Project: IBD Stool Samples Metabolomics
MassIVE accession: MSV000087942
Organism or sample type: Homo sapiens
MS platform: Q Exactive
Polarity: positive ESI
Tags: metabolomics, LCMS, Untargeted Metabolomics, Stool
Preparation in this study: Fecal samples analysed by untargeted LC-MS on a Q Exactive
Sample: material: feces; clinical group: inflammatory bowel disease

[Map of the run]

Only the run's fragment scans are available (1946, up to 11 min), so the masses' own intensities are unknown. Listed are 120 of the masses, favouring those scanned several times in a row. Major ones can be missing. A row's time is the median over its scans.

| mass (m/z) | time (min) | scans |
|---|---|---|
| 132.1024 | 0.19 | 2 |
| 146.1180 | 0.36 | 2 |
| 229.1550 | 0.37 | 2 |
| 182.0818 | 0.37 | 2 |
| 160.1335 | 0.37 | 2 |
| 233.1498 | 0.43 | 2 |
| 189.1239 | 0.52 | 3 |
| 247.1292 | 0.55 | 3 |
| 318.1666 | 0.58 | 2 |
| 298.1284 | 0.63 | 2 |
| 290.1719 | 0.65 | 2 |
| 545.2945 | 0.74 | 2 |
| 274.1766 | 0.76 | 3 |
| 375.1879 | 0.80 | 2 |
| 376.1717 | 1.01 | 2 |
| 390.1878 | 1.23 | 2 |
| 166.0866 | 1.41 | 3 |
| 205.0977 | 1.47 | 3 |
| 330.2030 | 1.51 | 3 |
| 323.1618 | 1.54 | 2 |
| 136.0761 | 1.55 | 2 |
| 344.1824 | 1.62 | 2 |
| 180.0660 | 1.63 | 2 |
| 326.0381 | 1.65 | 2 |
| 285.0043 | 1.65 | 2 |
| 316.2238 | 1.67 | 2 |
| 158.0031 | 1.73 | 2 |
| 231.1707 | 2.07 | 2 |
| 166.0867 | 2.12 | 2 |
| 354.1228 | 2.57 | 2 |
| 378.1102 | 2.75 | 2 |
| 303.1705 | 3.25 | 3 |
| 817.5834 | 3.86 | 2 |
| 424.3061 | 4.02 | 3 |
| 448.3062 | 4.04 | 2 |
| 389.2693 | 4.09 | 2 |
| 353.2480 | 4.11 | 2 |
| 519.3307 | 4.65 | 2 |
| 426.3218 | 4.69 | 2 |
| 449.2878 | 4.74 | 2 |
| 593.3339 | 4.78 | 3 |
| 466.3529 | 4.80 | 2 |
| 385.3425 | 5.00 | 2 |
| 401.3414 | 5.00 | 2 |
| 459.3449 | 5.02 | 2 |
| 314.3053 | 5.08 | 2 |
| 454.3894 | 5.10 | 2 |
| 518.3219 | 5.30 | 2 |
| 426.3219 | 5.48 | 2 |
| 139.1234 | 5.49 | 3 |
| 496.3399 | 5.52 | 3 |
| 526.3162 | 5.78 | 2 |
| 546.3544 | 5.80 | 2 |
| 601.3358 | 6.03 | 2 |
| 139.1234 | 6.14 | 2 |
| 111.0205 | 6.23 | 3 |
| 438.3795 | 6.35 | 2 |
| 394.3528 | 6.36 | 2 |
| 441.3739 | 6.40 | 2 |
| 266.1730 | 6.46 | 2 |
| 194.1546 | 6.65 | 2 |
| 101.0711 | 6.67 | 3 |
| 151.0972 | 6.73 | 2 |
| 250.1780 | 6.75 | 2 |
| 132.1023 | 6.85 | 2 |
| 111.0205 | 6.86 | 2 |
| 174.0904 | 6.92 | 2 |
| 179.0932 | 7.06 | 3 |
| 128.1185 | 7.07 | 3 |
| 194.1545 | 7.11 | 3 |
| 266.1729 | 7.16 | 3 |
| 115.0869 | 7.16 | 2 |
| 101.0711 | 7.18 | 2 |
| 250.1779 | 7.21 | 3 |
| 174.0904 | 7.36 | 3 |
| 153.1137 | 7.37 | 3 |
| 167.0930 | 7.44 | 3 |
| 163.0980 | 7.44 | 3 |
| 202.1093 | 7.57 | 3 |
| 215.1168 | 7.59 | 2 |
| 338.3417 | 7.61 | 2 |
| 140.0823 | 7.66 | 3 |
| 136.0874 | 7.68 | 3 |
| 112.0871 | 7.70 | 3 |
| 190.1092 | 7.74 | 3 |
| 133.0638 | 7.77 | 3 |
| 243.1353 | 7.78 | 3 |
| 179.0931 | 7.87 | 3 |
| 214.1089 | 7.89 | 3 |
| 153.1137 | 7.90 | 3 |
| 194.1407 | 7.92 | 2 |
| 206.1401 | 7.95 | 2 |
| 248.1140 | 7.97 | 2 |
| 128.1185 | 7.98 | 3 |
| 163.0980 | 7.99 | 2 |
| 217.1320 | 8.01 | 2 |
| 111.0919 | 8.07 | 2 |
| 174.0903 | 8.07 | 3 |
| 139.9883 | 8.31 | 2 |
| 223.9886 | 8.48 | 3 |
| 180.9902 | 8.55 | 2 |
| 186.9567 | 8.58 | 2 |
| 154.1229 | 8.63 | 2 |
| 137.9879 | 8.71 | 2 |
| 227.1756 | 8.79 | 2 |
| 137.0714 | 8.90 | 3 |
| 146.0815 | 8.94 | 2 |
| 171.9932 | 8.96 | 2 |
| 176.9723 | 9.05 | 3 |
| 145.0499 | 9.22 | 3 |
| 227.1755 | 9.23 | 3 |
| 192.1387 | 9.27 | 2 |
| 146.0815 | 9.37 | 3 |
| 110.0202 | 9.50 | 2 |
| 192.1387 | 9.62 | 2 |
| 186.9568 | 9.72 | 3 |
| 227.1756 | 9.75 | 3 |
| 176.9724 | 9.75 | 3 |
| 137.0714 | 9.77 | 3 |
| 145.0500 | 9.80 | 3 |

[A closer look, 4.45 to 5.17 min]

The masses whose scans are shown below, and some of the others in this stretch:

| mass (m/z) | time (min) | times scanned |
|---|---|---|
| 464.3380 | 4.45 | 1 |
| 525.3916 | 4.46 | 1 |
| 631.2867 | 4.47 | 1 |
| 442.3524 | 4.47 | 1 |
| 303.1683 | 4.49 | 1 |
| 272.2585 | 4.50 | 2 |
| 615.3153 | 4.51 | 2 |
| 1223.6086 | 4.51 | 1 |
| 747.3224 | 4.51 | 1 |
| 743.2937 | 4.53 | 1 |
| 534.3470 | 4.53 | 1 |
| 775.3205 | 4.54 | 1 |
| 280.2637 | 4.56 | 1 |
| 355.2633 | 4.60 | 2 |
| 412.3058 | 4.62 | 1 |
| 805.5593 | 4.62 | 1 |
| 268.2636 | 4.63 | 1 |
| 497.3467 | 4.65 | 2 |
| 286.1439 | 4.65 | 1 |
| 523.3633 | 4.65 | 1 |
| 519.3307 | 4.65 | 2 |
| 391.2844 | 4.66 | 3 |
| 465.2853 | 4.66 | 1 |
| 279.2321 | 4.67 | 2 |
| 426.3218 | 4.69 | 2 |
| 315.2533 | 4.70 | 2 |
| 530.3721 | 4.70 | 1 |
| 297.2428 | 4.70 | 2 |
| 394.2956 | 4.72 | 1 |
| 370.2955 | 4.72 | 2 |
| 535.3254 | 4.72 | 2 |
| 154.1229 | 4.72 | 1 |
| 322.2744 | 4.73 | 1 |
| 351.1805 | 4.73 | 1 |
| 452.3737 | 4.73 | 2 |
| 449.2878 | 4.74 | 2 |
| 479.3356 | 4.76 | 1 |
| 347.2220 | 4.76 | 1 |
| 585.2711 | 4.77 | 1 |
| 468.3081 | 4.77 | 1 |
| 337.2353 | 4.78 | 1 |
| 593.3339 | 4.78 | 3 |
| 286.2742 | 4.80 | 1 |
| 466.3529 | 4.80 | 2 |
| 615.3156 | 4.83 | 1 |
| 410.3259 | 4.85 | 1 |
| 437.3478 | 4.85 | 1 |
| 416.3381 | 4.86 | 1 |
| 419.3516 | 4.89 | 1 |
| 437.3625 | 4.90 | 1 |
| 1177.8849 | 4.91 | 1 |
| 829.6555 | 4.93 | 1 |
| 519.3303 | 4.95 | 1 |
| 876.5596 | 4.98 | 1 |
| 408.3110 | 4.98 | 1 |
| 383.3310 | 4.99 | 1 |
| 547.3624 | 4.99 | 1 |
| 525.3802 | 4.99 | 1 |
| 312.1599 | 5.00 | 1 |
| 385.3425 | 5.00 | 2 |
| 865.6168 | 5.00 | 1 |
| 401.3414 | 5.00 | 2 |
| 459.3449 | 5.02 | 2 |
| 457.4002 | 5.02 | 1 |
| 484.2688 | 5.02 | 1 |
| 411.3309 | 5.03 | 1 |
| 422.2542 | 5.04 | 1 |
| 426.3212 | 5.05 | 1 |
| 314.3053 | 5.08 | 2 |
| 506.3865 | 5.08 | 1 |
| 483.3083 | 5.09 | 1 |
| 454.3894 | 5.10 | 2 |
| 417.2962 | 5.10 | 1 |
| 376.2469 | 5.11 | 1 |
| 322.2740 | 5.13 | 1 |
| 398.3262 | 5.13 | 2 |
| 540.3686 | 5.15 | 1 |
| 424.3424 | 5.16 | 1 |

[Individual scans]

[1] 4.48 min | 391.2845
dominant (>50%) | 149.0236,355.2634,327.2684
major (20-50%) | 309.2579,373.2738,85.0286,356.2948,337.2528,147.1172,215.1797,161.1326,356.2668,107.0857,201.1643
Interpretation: Ion formula C24H39O4+; adduct and structure open. Class: Steroids and steroid derivatives.
Peak assignments:
- 85.0286: C4H5O2+
- 107.0857: C8H11+
- 147.1172: C11H15+
- 149.0236: C8H5O3+
- 161.1326: C12H17+
- 201.1643: C15H21+
- 215.1797: C16H23+
- 309.2579: C23H33+
- 327.2684: C23H35O+ loss of CH2O2 + H2O
- 337.2528: C24H33O+ loss of 3 H2O
- 355.2634: C24H35O2+ loss of 2 H2O
- 373.2738: C24H37O3+ loss of H2O

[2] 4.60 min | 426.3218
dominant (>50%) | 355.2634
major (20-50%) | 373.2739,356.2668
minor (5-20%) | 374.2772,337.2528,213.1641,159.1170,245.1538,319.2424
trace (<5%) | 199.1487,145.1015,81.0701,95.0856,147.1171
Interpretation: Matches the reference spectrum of cholic acid. Formula C24H40O5, ion [M+NH4]+, structure C1(O)CC2CC(O)CCC2(C)C2CC(O)C3(C)C(C(C)CCC(=O)O)CCC3C12. (Lipids and lipid-like molecules / Steroids and steroid derivatives).
Peak assignments:
- 81.0701: C6H9+
- 95.0856: C7H11+
- 145.1015: C11H13+
- 147.1171: C11H15+
- 159.1170: C12H15+
- 199.1487: C15H19+
- 213.1641: C16H21+
- 337.2528: C24H33O+
- 355.2634: C24H35O2+
- 373.2739: C24H37O3+ loss of 2 H2O + NH3

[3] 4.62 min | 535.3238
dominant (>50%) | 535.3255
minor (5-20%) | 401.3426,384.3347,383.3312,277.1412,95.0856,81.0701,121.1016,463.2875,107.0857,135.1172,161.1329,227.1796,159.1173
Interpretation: Low-mass fragments fit 161.1329 C12H17+, 159.1173 C12H15+, 135.1172 C10H15+, 121.1016 C9H13+, 107.0857 C8H11+, 95.0856 C7H11+, 81.0701 C6H9+. No formula scored well. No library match.

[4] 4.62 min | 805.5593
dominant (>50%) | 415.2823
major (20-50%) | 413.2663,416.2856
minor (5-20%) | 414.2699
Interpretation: Tentative composition C48H78NaO8+. Class: Steroids and steroid derivatives.
Peak assignments:
- 413.2663: C24H38NaO4+
- 415.2823: C24H40NaO4+
Candidates for C48H78O8 [M+Na]+, with the chance of each:
- CC(CCC(=O)OC1CCC2(C)C(C1)CC(O)C1C2CC(O)C2(C)C(C(C)CCC(=O)O)CCC12)C1CCC2C3CCC4CC(O)CCC4(C)C3CC(O)C12C: 13%
- CC(CCC(=O)OC1CCC2(C)C(C1)CC(O)C1C2CC(O)C2(C)C(C(C)CCC(=O)O)CCC12)C1CCC2C3C(O)CC4CC(O)CCC4(C)C3CCC12C: 11%
- other: 76%

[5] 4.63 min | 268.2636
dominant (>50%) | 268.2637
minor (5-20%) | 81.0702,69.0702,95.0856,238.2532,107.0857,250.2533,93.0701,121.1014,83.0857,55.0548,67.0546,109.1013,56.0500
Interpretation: Ion formula C17H34NO+; adduct and structure open.
Peak assignments:
- 55.0548: C4H7+
- 56.0500: C3H6N+
- 67.0546: C5H7+
- 69.0702: C5H9+
- 81.0702: C6H9+
- 83.0857: C6H11+
- 93.0701: C7H9+
- 95.0856: C7H11+
- 107.0857: C8H11+
- 109.1013: C8H13+
- 121.1014: C9H13+
- 238.2532: C16H32N+ loss of CH2O
- 250.2533: C17H32N+ loss of H2O
- 268.2637: C17H34NO+ precursor

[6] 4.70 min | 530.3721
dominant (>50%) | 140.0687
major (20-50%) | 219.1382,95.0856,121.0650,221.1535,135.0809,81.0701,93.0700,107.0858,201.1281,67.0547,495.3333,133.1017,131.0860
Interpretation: Low-mass fragments fit 135.0809 C9H11O+, 133.1017 C10H13+, 131.0860 C10H11+, 121.0650 C8H9O+, 107.0858 C8H11+, 95.0856 C7H11+, 93.0700 C7H9+, 81.0701 C6H9+, 67.0547 C5H7+. No formula scored well. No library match.

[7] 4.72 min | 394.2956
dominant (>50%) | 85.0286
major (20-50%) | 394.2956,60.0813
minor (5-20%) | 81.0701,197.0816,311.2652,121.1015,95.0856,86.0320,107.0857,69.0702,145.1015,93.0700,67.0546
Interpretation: Ion formula C23H40NO4+; adduct and structure open. Class: Fatty Acyls.
Peak assignments:
- 60.0813: C3H10N+
- 67.0546: C5H7+
- 69.0702: C5H9+
- 81.0701: C6H9+
- 85.0286: C4H5O2+
- 93.0700: C7H9+
- 95.0856: C7H11+
- 107.0857: C8H11+
- 121.1015: C9H13+
- 145.1015: C11H13+
- 197.0816: C10H13O4+
- 394.2956: C23H40NO4+ precursor

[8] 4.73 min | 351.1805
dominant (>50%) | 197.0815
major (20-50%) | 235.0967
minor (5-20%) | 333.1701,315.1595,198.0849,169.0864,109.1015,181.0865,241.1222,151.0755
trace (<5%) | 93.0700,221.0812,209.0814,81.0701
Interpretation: Likely formula C19H26O6 ([M+H]+, ion C19H27O6+).
Peak assignments:
- 81.0701: C6H9+
- 93.0700: C7H9+
- 109.1015: C8H13+
- 151.0755: C9H11O2+
- 169.0864: C9H13O3+
- 181.0865: C10H13O3+
- 197.0815: C10H13O4+
- 209.0814: C11H13O4+
- 221.0812: C12H13O4+
- 235.0967: C13H15O4+
- 241.1222: C16H17O2+
- 315.1595: C19H23O4+ loss of 2 H2O
- 333.1701: C19H25O5+ loss of H2O

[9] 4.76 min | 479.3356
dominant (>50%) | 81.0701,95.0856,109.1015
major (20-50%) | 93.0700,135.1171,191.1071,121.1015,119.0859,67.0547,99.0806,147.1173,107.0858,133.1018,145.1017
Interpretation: Likely formula C28H46O6 ([M+H]+, ion C28H47O6+).
Peak assignments:
- 67.0547: C5H7+
- 81.0701: C6H9+
- 93.0700: C7H9+
- 95.0856: C7H11+
- 99.0806: C6H11O+
- 107.0858: C8H11+
- 109.1015: C8H13+
- 119.0859: C9H11+
- 121.1015: C9H13+
- 133.1018: C10H13+
- 135.1171: C10H15+
- 145.1017: C11H13+
- 147.1173: C11H15+
- 191.1071: C12H15O2+

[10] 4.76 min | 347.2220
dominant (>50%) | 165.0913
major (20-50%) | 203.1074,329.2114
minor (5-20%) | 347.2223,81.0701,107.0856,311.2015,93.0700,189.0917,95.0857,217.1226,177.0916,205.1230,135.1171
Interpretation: Ion formula C21H31O4+; adduct and structure open.
Peak assignments:
- 81.0701: C6H9+
- 93.0700: C7H9+
- 95.0857: C7H11+
- 107.0856: C8H11+
- 135.1171: C10H15+
- 165.0913: C10H13O2+
- 177.0916: C11H13O2+
- 189.0917: C12H13O2+
- 203.1074: C13H15O2+
- 205.1230: C13H17O2+
- 217.1226: C14H17O2+
- 311.2015: C21H27O2+ loss of 2 H2O
- 329.2114: C21H29O3+ loss of H2O
- 347.2223: C21H31O4+ precursor

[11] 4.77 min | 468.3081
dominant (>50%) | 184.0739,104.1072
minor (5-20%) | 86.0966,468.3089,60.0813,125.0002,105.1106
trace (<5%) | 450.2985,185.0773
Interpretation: lysophosphatidylcholine; LPC 14:0; C22H46NO7P; [M+H]+. The spectrum gives chain length, not branching or attachment site.
Peak assignments:
- 60.0813: C3H10N+
- 86.0966: C5H12N+
- 104.1072: C5H14NO+
- 125.0002: C2H6O4P+
- 184.0739: C5H15NO4P+
- 450.2985: C22H45NO6P+ loss of H2O
- 468.3089: C22H47NO7P+ precursor

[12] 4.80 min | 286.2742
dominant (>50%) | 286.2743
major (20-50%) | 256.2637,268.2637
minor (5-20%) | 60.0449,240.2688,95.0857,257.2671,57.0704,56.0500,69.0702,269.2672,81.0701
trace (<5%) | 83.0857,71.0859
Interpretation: Ion formula C17H36NO2+; adduct and structure open. Class: Organooxygen compounds.
Peak assignments:
- 56.0500: C3H6N+
- 57.0704: C4H9+
- 60.0449: C2H6NO+
- 69.0702: C5H9+
- 71.0859: C5H11+
- 81.0701: C6H9+
- 83.0857: C6H11+
- 95.0857: C7H11+
- 240.2688: C16H34N+ loss of CH2O2
- 256.2637: C16H34NO+ loss of CH2O
- 268.2637: C17H34NO+ loss of H2O
- 286.2743: C17H36NO2+ precursor

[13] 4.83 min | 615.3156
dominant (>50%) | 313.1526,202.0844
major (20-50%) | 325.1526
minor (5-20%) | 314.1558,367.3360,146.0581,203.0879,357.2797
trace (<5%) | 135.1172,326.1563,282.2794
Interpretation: [M+Na]+ of C33H44N4O6, probably Urobilinogen, CCC1=C(C)C(Cc2[nH]c(Cc3[nH]c(CC4NC(=O)C(C)=C4CC)c(C)c3CCC(=O)O)c(CCC(=O)O)c2C)NC1=O. Class: Tetrapyrroles and derivatives.
Peak assignments:
- 135.1172: C10H15+
- 146.0581: C7H9NNaO+
- 202.0844: C10H13NNaO2+
- 282.2794: C18H36NO+
- 313.1526: C16H22N2NaO3+
- 325.1526: C17H22N2NaO3+
- 357.2797: C24H37O2+
Candidates for C33H44N4O6 [M+Na]+, with the chance of each:
- Urobilinogen, CCC1=C(C)C(Cc2[nH]c(Cc3[nH]c(CC4NC(=O)C(C)=C4CC)c(C)c3CCC(=O)O)c(CCC(=O)O)c2C)NC1=O: 71%
- CCC1=C(C)C(Cc2[nH]c(Cc3[nH]c(CC4NC(=O)C(CC)=C4C)c(C)c3CCC(=O)O)c(CCC(=O)O)c2C)NC1=O: 8%
- other: 21%

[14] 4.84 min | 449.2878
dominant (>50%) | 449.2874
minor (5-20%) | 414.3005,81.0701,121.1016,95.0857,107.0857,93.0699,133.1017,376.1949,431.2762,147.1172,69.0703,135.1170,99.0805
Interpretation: Tentative composition C24H42NaO6+. This scan alone may not settle the call.
Peak assignments:
- 69.0703: C5H9+
- 81.0701: C6H9+
- 93.0699: C7H9+
- 95.0857: C7H11+
- 99.0805: C6H11O+
- 107.0857: C8H11+
- 121.1016: C9H13+
- 133.1017: C10H13+
- 135.1170: C10H15+
- 147.1172: C11H15+
- 431.2762: C24H40NaO5+ loss of H2O
- 449.2874: C24H42NaO6+ precursor

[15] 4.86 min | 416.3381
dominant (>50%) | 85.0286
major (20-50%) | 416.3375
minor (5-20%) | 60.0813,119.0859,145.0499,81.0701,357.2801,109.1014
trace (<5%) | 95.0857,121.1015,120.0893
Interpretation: [M+H]+ of CAR 16:0;O, C23H45NO5 (rule-based lipid annotation).
Peak assignments:
- 60.0813: C3H10N+
- 81.0701: C6H9+
- 85.0286: C4H5O2+
- 95.0857: C7H11+
- 109.1014: C8H13+
- 119.0859: C9H11+
- 121.1015: C9H13+
- 145.0499: C6H9O4+
- 416.3375: C23H46NO5+ precursor

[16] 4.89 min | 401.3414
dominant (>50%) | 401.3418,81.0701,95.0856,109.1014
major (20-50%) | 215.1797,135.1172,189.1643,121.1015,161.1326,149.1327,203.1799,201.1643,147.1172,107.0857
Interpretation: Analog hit: 24(S)-hydroxycholesterol | CC(C)C(O)CCC(C)C1CCC2C3CC=C4CC(O)CCC4(C)C3CCC12C | [M+H-H2O]+ | delta +15.9949 | +O. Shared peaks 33, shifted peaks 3. Ion formula C27H45O2+. Likely change: an extra oxygen (hydroxylated or oxidized form). The link is tentative.
Peak assignments:
- 81.0701: C6H9+
- 95.0856: C7H11+
- 107.0857: C8H11+
- 109.1014: C8H13+
- 121.1015: C9H13+
- 135.1172: C10H15+
- 147.1172: C11H15+
- 149.1327: C11H17+
- 161.1326: C12H17+
- 189.1643: C14H21+
- 201.1643: C15H21+
- 203.1799: C15H23+
- 215.1797: C16H23+
- 401.3418: C27H45O2+ precursor

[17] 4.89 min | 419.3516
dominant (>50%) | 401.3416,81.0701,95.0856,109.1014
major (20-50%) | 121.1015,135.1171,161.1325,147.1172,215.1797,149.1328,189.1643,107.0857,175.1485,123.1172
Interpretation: Ion formula C27H47O3+; adduct and structure open. Class: Steroids and steroid derivatives.
Peak assignments:
- 81.0701: C6H9+
- 95.0856: C7H11+
- 107.0857: C8H11+
- 109.1014: C8H13+
- 121.1015: C9H13+
- 123.1172: C9H15+
- 135.1171: C10H15+
- 147.1172: C11H15+
- 149.1328: C11H17+
- 161.1325: C12H17+
- 175.1485: C13H19+
- 189.1643: C14H21+
- 215.1797: C16H23+
- 401.3416: C27H45O2+ loss of H2O

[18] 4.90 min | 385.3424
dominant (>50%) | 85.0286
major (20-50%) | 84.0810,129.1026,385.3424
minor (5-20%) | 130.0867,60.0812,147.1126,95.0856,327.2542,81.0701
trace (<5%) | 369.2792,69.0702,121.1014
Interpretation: Ion formula C22H45N2O3+; adduct and structure open. Class: Carboxylic acids and derivatives.
Peak assignments:
- 60.0812: C3H10N+
- 69.0702: C5H9+
- 81.0701: C6H9+
- 84.0810: C5H10N+
- 85.0286: C4H5O2+
- 95.0856: C7H11+
- 121.1014: C9H13+
- 129.1026: C6H13N2O+
- 130.0867: C6H12NO2+
- 147.1126: C6H15N2O2+
- 385.3424: C22H45N2O3+ precursor

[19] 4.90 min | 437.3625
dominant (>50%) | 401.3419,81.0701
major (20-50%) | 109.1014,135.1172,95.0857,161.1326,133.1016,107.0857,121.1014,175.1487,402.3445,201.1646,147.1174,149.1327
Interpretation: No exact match. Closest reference: Methyl Deoxycholate, COC(=O)CCC(C)C1CCC2C3CCC4CC(O)CCC4(C)C3CC(O)C12C ([M+H]+ 407.3156), shifted by +30.0470 (+C2H6). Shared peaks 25, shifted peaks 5. That gives C27H48O4 ([M+H]+). The link is tentative.
Peak assignments:
- 81.0701: C6H9+
- 95.0857: C7H11+
- 107.0857: C8H11+
- 109.1014: C8H13+
- 121.1014: C9H13+
- 133.1016: C10H13+
- 135.1172: C10H15+
- 147.1174: C11H15+
- 149.1327: C11H17+
- 161.1326: C12H17+
- 175.1487: C13H19+
- 201.1646: C15H21+
- 401.3419: C27H45O2+ loss of 2 H2O

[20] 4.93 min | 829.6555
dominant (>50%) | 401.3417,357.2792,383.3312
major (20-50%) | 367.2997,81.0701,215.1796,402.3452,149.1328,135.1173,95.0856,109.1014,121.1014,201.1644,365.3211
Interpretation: Low-mass fragments fit 149.1328 C11H17+, 135.1173 C10H15+, 121.1014 C9H13+, 109.1014 C8H13+, 95.0856 C7H11+, 81.0701 C6H9+. No formula scored well. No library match.

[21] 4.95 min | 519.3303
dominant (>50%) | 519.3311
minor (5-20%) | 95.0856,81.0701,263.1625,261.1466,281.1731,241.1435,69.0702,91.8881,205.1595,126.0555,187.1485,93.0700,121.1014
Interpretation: Tentative composition C28H48NaO7+. This ion alone may not settle the call.
Peak assignments:
- 69.0702: C5H9+
- 81.0701: C6H9+
- 93.0700: C7H9+
- 95.0856: C7H11+
- 121.1014: C9H13+
- 187.1485: C14H19+
- 205.1595: C14H21O+
- 241.1435: C13H21O4+
- 261.1466: C14H22NaO3+
- 263.1625: C14H24NaO3+
- 281.1731: C14H26NaO4+
- 519.3311: C28H48NaO7+ precursor

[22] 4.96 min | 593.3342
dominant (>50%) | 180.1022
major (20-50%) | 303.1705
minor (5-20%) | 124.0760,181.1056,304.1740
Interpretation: Elutes with scan 13, and together they fit one molecule, C33H44N4O6, as [M+Na]+ there and [M+H]+ here. Tentatively Urobilinogen, CCC1=C(C)C(Cc2[nH]c(Cc3[nH]c(CC4NC(=O)C(C)=C4CC)c(C)c3CCC(=O)O)c(CCC(=O)O)c2C)NC1=O (C33H44N4O6, [M+H]+). Class: Tetrapyrroles and derivatives.
Peak assignments:
- 124.0760: C7H10NO+
- 180.1022: C10H14NO2+
- 303.1705: C17H23N2O3+
Candidates for C33H44N4O6 [M+H]+, with the chance of each:
- Urobilinogen, CCC1=C(C)C(Cc2[nH]c(Cc3[nH]c(CC4NC(=O)C(C)=C4CC)c(C)c3CCC(=O)O)c(CCC(=O)O)c2C)NC1=O: 65%
- CCC1=C(C)C(Cc2[nH]c(Cc3[nH]c(CC4NC(=O)C(CC)=C4C)c(C)c3CCC(=O)O)c(CCC(=O)O)c2C)NC1=O: 6%
- other: 29%

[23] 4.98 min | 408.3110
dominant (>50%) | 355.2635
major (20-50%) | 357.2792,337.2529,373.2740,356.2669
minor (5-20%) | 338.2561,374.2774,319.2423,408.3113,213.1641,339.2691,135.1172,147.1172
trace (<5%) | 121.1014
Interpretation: [M+NH4]+ of C24H38O4; a weak lead is 7alpha-hydroxy-3-oxo-5beta-cholan-24-oate, CC(CCC(=O)O)C1CCC2C3C(O)CC4CC(=O)CCC4(C)C3CCC12C or something close to it. Class: Steroids and steroid derivatives.
Peak assignments:
- 121.1014: C9H13+
- 135.1172: C10H15+
- 147.1172: C11H15+
- 213.1641: C16H21+
- 319.2423: C24H31+
- 337.2529: C24H33O+
- 355.2635: C24H35O2+ loss of 2 H2O + NH3
- 373.2740: C24H37O3+ loss of H2O + NH3
- 408.3113: C24H42NO4+ precursor
Candidates for C24H38O4 [M+NH4]+, with the chance of each:
- 7alpha-hydroxy-3-oxo-5beta-cholan-24-oate, CC(CCC(=O)O)C1CCC2C3C(O)CC4CC(=O)CCC4(C)C3CCC12C: 42%
- 12alpha-hydroxy-3-oxo-5beta-cholan-24-oate, CC(CCC(=O)O)C1CCC2C3CCC4CC(=O)CCC4(C)C3CC(O)C12C: 24%
- 3beta-Hydroxy-11-oxo-5beta-cholan-24-oic Acid, CC(CCC(=O)O)C1CCC2C3CCC4CC(O)CCC4(C)C3C(=O)CC12C: 6%
- CC(CCC(=O)O)C1CCC2C3CC(=O)C4CC(O)CCC4(C)C3CCC12C: 5%
- other: 23%

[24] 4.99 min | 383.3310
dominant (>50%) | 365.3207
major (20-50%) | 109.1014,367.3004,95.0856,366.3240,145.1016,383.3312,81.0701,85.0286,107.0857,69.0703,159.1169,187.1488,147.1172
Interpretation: Ion formula C27H43O+; adduct and structure open. Class: Steroids and steroid derivatives.
Peak assignments:
- 69.0703: C5H9+
- 81.0701: C6H9+
- 95.0856: C7H11+
- 107.0857: C8H11+
- 109.1014: C8H13+
- 145.1016: C11H13+
- 147.1172: C11H15+
- 159.1169: C12H15+
- 187.1488: C14H19+
- 365.3207: C27H41+ loss of H2O
- 367.3004: C26H39O+ loss of CH4
- 383.3312: C27H43O+ precursor

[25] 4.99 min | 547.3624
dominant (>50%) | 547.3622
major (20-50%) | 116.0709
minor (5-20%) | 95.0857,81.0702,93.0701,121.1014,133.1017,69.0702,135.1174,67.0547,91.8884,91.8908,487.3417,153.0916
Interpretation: Losses from the precursor: C2H4O2 to 487.3417. Low-mass fragments fit 153.0916 C9H13O2+, 135.1174 C10H15+, 133.1017 C10H13+, 121.1014 C9H13+, 116.0709 C5H10NO2+, 95.0857 C7H11+, 93.0701 C7H9+, 81.0702 C6H9+, 69.0702 C5H9+, 67.0547 C5H7+. No formula scored well. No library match.

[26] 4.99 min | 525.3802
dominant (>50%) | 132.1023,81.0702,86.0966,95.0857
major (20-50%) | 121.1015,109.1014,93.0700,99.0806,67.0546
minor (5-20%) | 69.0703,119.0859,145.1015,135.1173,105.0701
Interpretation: Tentative formulas, best first: C31H49N4O3+, score 0.72. If right, neutral C31H48N4O3, [M+H]+. If C31H49N4O3+: fragments: 145.1015 C11H13+, 135.1173 C10H15+, 132.1023 C6H14NO2+, 121.1015 C9H13+, 119.0859 C9H11+, 109.1014 C8H13+, 105.0701 C8H9+, 99.0806 C6H11O+, 95.0857 C7H11+, 93.0700 C7H9+, 86.0966 C5H12N+, 81.0702 C6H9+, 69.0703 C5H9+, 67.0546 C5H7+. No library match.

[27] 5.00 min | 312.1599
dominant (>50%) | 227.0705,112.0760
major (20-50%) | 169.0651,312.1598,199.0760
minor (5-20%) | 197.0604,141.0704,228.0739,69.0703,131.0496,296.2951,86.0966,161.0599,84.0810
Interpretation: [M+H]+ of C19H21NO3, probably Piperettine, O=C(C=CC=CC=Cc1ccc2c(c1)OCO2)N1CCCCC1. Class: Benzodioxoles.
Peak assignments:
- 69.0703: C5H9+
- 84.0810: C5H10N+ tetrahydropyridinium (piperidine type)
- 86.0966: C5H12N+ from *N1CCCCC1
- 112.0760: C6H10NO+ from *C(=O)N1CCCCC1
- 131.0496: C9H7O+
- 141.0704: C11H9+
- 161.0599: C10H9O2+
- 169.0651: C12H9O+
- 197.0604: C13H9O2+
- 199.0760: C13H11O2+ from *C=CC=CC=Cc1ccc2c(c1)OCO2
- 227.0705: C14H11O3+ from *C(=O)C=CC=CC=Cc1ccc2c(c1)OCO2
- 312.1598: C19H22NO3+ precursor
Candidates for C19H21NO3 [M+H]+, with the chance of each:
- Piperettine, O=C(C=CC=CC=Cc1ccc2c(c1)OCO2)N1CCCCC1: 72%
- other: 28%

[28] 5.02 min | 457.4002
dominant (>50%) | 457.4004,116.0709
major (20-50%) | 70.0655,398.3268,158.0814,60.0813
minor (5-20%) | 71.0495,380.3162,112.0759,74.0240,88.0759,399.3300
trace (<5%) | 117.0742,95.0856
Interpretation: Losses from the precursor: C3H9N to 398.3268. Tentative formulas, best first: C26H53N2O4+, score 0.60. If right, neutral C26H52N2O4, [M+H]+. If C26H53N2O4+: fragment formulas: 398.3268 C23H44NO4+, 380.3162 C23H42NO3+, 158.0814 C7H12NO3+, 116.0709 C5H10NO2+, 112.0759 C6H10NO+, 95.0856 C7H11+, 88.0759 C4H10NO+, 74.0240 C2H4NO2+, 71.0495 C4H7O+, 70.0655 C4H8N+, 60.0813 C3H10N+. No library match.

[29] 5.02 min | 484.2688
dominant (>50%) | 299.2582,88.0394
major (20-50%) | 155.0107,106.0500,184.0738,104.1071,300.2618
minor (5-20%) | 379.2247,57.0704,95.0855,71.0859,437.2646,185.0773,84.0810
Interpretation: A weak lead: LPS 15:0, C21H42NO9P, [M+H]+.
Peak assignments:
- 57.0704: C4H9+
- 71.0859: C5H11+
- 84.0810: C5H10N+
- 88.0394: C3H6NO2+
- 95.0855: C7H11+
- 104.1071: C5H14NO+
- 106.0500: C3H8NO3+
- 155.0107: C3H8O5P+
- 184.0738: C5H15NO4P+
- 299.2582: C18H35O3+
- 379.2247: C18H36O6P+

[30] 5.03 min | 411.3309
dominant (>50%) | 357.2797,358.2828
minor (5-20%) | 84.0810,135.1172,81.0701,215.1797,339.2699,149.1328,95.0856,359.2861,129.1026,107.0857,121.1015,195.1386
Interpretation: Low-mass fragments fit 149.1328 C11H17+, 135.1172 C10H15+, 129.1026 C6H13N2O+, 121.1015 C9H13+, 107.0857 C8H11+, 95.0856 C7H11+, 84.0810 C5H10N+, 81.0701 C6H9+. No formula scored well. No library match.

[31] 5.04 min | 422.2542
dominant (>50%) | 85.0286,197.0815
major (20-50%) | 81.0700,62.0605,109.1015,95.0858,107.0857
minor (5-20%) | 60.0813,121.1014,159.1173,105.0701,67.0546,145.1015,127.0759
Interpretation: Tentative composition C23H36NO6+.
Peak assignments:
- 67.0546: C5H7+
- 81.0700: C6H9+
- 85.0286: C4H5O2+
- 95.0858: C7H11+
- 105.0701: C8H9+
- 107.0857: C8H11+
- 109.1015: C8H13+
- 121.1014: C9H13+
- 127.0759: C7H11O2+
- 145.1015: C11H13+
- 159.1173: C12H15+
- 197.0815: C10H13O4+

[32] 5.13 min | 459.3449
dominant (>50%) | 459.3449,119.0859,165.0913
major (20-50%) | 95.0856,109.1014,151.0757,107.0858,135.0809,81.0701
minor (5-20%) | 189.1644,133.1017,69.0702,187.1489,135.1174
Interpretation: Low-mass fragments fit 151.0757 C9H11O2+, 135.1174 C10H15+, 135.0809 C9H11O+, 133.1017 C10H13+, 119.0859 C9H11+, 109.1014 C8H13+, 107.0858 C8H11+, 95.0856 C7H11+, 81.0701 C6H9+, 69.0702 C5H9+. Tentative formulas, best first: C24H47N2O6+, score 0.11. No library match.

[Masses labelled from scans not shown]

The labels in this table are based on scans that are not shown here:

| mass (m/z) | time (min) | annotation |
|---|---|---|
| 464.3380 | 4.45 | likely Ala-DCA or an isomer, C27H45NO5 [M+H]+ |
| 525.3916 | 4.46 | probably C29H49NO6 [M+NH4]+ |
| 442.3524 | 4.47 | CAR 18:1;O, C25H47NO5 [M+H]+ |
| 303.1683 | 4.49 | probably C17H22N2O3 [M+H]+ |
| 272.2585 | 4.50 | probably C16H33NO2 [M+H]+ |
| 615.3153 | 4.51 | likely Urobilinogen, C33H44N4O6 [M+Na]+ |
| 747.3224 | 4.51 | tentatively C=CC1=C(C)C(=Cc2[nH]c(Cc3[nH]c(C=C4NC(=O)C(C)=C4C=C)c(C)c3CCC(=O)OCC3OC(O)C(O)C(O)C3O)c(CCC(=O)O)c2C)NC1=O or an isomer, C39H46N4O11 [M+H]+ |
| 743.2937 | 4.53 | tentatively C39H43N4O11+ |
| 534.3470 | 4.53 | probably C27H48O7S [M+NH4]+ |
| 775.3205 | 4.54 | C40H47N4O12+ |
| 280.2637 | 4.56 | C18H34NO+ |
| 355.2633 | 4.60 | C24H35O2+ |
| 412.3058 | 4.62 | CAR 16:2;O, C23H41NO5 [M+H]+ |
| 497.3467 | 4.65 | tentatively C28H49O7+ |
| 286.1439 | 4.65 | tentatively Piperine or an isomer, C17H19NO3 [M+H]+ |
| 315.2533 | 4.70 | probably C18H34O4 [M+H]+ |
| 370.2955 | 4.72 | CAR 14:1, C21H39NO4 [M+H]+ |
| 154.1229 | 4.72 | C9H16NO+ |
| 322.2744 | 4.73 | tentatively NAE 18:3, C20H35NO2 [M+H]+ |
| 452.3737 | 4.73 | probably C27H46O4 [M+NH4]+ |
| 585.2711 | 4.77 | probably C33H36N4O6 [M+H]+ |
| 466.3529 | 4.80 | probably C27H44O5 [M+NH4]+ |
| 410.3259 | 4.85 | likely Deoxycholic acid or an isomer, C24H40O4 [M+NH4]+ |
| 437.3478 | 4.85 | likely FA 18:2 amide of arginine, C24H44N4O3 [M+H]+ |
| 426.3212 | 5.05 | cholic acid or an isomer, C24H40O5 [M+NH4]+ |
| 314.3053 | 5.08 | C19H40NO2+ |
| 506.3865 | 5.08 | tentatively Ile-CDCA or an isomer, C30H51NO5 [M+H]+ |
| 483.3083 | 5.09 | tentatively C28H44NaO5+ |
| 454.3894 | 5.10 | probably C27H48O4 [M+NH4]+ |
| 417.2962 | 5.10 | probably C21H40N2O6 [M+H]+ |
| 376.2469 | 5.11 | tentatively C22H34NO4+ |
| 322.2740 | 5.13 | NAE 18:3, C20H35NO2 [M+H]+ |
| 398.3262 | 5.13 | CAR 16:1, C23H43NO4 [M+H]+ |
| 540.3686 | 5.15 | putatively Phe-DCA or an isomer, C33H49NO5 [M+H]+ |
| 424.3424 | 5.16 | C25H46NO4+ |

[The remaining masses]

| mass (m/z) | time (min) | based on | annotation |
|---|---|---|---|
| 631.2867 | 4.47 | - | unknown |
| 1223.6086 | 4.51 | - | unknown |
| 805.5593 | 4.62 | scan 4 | tentatively C48H78NaO8+ |
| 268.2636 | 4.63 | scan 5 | C17H34NO+ |
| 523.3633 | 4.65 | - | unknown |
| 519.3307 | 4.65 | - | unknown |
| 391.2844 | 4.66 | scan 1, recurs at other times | C24H39O4+ (perhaps background, or a peak's tail) |
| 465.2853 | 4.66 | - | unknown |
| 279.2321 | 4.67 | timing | probably [M+H-2H2O]+ of the molecule that gives 315.2533 (C18H34O4) |
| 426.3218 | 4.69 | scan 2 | putatively cholic acid, C24H40O5 [M+NH4]+ |
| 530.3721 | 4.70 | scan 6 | unknown |
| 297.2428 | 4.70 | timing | probably [M+H-H2O]+ of the molecule that gives 315.2533 (C18H34O4) |
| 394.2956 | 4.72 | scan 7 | C23H40NO4+ |
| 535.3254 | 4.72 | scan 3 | unknown |
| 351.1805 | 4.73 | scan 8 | probably C19H26O6 [M+H]+ |
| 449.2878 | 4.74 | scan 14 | tentatively C24H42NaO6+ |
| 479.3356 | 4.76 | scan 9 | probably C28H46O6 [M+H]+ |
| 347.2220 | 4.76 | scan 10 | C21H31O4+ |
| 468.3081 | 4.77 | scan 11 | LPC 14:0, C22H46NO7P [M+H]+ |
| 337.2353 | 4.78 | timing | probably [M+Na]+ of the molecule that gives 315.2533 (C18H34O4) |
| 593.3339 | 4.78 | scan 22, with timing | probably [M+H]+ of the molecule that gives 615.3156 (likely Urobilinogen) |
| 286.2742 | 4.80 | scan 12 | C17H36NO2+ |
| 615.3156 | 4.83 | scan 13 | likely Urobilinogen, C33H44N4O6 [M+Na]+ |
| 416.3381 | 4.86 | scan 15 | CAR 16:0;O, C23H45NO5 [M+H]+ |
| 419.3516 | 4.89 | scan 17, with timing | probably [M+H-H2O]+ of the molecule that gives 437.3625 (C27H48O4) |
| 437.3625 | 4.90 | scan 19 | probably C27H48O4 [M+H]+ |
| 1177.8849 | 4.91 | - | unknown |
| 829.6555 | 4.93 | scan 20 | unknown |
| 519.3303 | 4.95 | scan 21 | tentatively C28H48NaO7+ |
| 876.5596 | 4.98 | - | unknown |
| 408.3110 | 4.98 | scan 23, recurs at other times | tentatively 7alpha-hydroxy-3-oxo-5beta-cholan-24-oate or an isomer, C24H38O4 [M+NH4]+ (perhaps background, or a peak's tail) |
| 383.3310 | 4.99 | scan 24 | C27H43O+ |
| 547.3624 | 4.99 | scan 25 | unknown |
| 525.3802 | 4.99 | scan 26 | unknown |
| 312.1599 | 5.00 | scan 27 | likely Piperettine, C19H21NO3 [M+H]+ |
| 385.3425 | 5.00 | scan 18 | C22H45N2O3+ |
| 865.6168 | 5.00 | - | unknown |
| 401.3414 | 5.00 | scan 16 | C27H45O2+ |
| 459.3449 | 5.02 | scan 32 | unknown |
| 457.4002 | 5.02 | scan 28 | unknown |
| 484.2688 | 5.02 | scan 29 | tentatively LPS 15:0, C21H42NO9P [M+H]+ |
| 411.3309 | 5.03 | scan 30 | unknown |
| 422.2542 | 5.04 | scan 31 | tentatively C23H36NO6+ |

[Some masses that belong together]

- At 4.70 min, 4 masses probably come from one molecule, C18H34O4: 315.2533 [M+H]+, 337.2353 [M+Na]+, 297.2428 [M+H-H2O]+ and 279.2321 [M+H-2H2O]+.
- At 4.83 min, 2 masses probably come from one molecule, likely Urobilinogen (C33H44N4O6): 615.3156 [M+Na]+ and 593.3339 [M+H]+.
- At 4.90 min, 2 masses probably come from one molecule, C27H48O4: 437.3625 [M+H]+ and 419.3516 [M+H-H2O]+.